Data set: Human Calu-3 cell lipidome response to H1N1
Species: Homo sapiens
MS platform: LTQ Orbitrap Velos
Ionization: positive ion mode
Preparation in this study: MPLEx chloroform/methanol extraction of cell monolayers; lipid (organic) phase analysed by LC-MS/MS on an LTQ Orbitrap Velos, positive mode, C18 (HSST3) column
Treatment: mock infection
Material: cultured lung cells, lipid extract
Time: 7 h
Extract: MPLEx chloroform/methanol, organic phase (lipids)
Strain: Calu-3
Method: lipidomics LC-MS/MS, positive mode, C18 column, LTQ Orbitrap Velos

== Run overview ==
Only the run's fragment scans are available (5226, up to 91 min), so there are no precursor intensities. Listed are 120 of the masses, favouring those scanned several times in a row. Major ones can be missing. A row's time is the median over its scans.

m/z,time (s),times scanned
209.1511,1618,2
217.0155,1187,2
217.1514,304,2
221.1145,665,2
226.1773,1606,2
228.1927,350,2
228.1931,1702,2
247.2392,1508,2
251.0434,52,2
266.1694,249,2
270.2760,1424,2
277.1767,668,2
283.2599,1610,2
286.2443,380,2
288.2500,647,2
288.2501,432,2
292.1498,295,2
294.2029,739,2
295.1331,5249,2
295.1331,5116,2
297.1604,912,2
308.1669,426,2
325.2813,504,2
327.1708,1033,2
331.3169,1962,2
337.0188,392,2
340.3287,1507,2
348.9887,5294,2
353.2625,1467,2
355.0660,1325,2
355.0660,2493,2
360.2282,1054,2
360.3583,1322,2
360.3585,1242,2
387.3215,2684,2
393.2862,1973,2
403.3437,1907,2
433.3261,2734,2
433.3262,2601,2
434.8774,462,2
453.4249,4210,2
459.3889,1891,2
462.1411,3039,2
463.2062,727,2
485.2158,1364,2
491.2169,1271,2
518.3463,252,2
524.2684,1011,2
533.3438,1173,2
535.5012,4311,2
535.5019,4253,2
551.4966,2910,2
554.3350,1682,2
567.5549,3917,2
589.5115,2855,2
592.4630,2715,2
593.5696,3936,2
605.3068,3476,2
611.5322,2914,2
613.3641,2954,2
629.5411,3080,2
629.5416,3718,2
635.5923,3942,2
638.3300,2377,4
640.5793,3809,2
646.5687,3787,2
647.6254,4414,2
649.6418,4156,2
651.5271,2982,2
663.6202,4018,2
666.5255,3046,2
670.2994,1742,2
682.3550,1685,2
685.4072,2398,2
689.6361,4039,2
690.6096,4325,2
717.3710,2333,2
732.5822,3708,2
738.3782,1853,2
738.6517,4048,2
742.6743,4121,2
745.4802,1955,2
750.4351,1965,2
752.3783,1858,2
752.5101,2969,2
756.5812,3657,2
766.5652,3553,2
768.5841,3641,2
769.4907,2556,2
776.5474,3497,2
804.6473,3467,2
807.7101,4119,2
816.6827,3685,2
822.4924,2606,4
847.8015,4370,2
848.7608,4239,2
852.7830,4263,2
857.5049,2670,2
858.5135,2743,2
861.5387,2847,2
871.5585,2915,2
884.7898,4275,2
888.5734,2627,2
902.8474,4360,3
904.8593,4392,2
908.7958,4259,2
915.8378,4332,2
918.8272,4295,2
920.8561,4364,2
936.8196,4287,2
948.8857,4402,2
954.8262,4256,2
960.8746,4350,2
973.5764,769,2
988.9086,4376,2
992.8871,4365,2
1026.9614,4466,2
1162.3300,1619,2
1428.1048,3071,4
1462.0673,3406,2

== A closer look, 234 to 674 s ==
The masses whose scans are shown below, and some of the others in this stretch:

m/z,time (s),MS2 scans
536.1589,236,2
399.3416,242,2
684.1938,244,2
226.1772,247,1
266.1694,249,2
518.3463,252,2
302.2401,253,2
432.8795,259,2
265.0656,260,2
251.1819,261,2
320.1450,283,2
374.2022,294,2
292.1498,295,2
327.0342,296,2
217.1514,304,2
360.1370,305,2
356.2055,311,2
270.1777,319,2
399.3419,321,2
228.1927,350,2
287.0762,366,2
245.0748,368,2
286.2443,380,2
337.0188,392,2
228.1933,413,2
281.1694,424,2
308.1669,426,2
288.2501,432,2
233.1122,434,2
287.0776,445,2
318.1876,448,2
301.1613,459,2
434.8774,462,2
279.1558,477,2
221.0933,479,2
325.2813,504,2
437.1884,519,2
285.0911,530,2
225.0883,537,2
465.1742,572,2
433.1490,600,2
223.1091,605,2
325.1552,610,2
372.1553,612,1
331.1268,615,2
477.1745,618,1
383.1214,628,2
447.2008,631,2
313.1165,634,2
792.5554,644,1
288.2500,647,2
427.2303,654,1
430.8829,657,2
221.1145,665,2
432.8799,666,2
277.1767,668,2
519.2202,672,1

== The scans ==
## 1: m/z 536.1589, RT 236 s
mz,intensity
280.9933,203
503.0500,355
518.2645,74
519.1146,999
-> Likely siloxane background ion. A better scan would help confirm this. Confidence 0.93.

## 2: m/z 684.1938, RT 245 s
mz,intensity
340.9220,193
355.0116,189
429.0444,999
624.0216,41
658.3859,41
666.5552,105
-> Likely siloxane background ion. A better scan would help confirm this. Confidence 0.93.

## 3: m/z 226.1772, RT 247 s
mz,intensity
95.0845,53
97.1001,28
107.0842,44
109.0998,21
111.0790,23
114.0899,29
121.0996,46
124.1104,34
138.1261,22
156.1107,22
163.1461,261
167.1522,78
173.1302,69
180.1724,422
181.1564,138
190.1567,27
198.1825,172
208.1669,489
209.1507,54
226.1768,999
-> Precursor loses H2O to 208.1669, CO to 198.1825, CH3NO to 181.1564, CH2O2 to 180.1724.

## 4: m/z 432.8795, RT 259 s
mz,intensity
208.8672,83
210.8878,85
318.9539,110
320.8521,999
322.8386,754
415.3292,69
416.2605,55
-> Likely inorganic or metal-containing ion. A better scan would help confirm this. Confidence 0.77.

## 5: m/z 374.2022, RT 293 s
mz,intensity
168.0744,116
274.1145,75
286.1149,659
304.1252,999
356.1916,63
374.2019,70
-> Level 4: C21H25F2N3O | [M+H]+.
Peaks: 374.2019: C21H26F2N3O+ (precursor) | 356.1916: C21H24F2N3+ (loss of H2O) | 304.1252: C16H16F2N3O+ (loss of C5H10) | 286.1149: C16H14F2N3+ (loss of C5H12O) | 274.1145: C15H14F2N3+ (loss of C6H12O) | 168.0744: C10H10F2+•

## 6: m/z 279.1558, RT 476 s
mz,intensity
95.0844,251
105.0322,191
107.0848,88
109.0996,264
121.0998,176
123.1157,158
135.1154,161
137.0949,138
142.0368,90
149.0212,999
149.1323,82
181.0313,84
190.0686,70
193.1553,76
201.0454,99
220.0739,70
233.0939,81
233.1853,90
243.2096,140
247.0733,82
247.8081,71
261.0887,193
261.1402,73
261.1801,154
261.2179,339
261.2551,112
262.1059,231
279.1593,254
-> Fragments with one fitting formula: 149.1323 C11H17+, 107.0848 C8H11+.

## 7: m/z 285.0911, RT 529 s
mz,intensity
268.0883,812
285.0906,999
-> Level 4: C20H12O2 | [M+H]+.
Peaks: 285.0906: C20H13O2+ (precursor) | 268.0883: C20H12O+•

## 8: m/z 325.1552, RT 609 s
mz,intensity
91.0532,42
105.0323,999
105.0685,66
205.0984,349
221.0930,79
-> Tentative composition C19H21N2O3+. A better scan would help confirm this.

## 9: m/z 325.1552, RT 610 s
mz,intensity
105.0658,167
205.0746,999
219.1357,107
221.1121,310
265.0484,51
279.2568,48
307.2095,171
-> Tentative composition C19H21N2O3+.

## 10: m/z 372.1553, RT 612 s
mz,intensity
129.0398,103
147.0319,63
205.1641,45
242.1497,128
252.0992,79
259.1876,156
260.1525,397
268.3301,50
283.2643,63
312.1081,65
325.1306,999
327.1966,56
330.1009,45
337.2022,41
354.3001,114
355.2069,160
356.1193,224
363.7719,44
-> Tentative composition C19H22N3O5+.

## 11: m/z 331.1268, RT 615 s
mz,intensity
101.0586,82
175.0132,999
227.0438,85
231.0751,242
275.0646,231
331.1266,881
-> Tentative formulas, best first: C10H24N2O8P+ 0.20. Precursor loses C4H8 to 275.0646.

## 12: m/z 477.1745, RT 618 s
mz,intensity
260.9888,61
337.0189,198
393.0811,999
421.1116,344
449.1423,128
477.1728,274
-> Tentative formulas, best first: C24H29O10+ 0.70. Assuming C24H29O10+: fragments: 449.1423 C22H25O10+, 421.1116 C20H21O10+, 393.0811 C18H17O10+, 337.0189 C14H9O10+, 260.9888 C8H5O10+. Precursor loses C2H4 to 449.1423, C4H8 to 421.1116.

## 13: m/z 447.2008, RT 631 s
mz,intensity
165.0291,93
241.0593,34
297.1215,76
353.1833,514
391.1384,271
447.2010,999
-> Tentative formulas, best first: C23H28N4NaO4+ 0.10. Precursor loses C4H8 to 391.1384.

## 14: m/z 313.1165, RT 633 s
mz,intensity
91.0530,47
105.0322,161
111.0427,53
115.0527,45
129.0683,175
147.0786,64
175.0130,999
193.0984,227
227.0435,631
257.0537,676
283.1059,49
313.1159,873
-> Tentative formulas, best first: C15H18N2NaO4+ 0.09. Precursor loses C4H8 to 257.0537.

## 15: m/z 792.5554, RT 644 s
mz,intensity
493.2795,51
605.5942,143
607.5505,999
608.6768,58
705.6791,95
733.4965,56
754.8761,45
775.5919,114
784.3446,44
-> Tentative composition C45H79NO8P+. Confidence 0.56.

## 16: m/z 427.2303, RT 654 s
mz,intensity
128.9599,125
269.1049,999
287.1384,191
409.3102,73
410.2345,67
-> Tentative composition C20H36NaO8+. A better scan would help confirm this. Much of the strong signal is not assigned to this ion.

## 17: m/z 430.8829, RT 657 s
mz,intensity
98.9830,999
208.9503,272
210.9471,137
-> Likely inorganic or metal-containing ion. Confidence 0.80.

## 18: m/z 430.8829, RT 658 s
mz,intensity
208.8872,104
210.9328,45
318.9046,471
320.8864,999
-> Likely inorganic or metal-containing ion. A better scan would help confirm this. Confidence 0.78.

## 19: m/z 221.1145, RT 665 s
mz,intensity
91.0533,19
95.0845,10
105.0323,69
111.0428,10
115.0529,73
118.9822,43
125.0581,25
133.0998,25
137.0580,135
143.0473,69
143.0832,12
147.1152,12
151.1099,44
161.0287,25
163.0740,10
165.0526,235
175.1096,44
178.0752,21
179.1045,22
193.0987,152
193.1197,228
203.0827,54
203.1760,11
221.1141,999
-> Tentative composition C11H18NaO3+. The call may need more than this one scan. Confidence 0.64.
Peaks: 221.1141: C11H18NaO3+ (precursor) | 193.1197: C10H18NaO2+ (loss of CO) | 179.1045: C9H16NaO2+ (loss of C2H2O) | 175.1096: C10H16NaO+ (loss of CH2O2) | 165.0526: C7H10NaO3+ (loss of C4H8) | 151.1099: C8H16NaO+ (loss of C3H2O2) | 137.0580: C6H10NaO2+ (loss of C5H8O) | 125.0581: C5H10NaO2+ (loss of C6H8O) | 91.0533: C7H7+

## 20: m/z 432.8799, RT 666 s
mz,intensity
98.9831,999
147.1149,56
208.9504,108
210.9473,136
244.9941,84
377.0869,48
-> Likely inorganic or metal-containing ion. Confidence 0.80.

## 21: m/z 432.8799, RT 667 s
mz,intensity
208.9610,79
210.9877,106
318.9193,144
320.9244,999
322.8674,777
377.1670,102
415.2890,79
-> Likely inorganic or metal-containing ion. Confidence 0.80.

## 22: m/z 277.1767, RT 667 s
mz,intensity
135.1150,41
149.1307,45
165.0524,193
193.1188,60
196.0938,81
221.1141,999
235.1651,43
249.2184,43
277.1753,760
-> Tentative formulas, best first: C12H25N2O5+ 0.37. Precursor loses C4H8 to 221.1141.

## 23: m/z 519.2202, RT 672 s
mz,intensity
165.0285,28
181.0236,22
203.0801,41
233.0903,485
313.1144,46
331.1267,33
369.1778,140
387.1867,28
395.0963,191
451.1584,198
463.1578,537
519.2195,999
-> Precursor loses C4H8 to 463.1578, C5H8 to 451.1584.

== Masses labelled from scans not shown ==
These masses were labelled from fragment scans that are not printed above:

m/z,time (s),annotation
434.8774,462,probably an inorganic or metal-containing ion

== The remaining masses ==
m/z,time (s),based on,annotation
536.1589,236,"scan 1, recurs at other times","probably a siloxane background ion (perhaps background, or a peak's tail)"
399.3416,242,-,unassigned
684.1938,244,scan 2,probably a siloxane background ion
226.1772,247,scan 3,unassigned
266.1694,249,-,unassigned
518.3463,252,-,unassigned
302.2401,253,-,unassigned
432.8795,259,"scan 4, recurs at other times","probably an inorganic or metal-containing ion (perhaps background, or a peak's tail)"
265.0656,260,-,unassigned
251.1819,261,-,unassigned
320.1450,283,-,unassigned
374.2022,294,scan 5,probably C21H25F2N3O [M+H]+
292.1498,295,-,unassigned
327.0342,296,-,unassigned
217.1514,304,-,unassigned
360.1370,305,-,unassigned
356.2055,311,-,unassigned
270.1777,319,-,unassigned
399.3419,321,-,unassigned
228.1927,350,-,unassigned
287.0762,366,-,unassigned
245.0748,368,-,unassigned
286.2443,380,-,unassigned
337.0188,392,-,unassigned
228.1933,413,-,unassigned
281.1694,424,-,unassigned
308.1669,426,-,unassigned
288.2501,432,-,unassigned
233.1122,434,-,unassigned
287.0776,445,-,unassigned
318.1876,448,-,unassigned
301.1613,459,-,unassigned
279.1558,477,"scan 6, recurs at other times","unassigned (perhaps background, or a peak's tail)"
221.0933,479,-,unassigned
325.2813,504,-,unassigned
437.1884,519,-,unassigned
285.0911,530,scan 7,probably C20H12O2 [M+H]+
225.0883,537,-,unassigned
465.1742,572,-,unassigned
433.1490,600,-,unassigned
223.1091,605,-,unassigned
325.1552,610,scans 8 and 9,tentatively C19H21N2O3+
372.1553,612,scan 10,tentatively C19H22N3O5+
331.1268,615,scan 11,unassigned
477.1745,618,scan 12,unassigned
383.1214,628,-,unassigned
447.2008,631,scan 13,unassigned
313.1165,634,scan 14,unassigned
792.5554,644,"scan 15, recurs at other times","tentatively C45H79NO8P+ (perhaps background, or a peak's tail)"
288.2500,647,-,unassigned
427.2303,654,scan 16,tentatively C20H36NaO8+ (the spectrum may be mixed)
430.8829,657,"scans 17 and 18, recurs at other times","probably an inorganic or metal-containing ion (perhaps background, or a peak's tail)"
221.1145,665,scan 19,tentatively C11H18NaO3+
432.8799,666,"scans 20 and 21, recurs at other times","probably an inorganic or metal-containing ion (perhaps background, or a peak's tail)"
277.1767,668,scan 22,unassigned
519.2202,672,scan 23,unassigned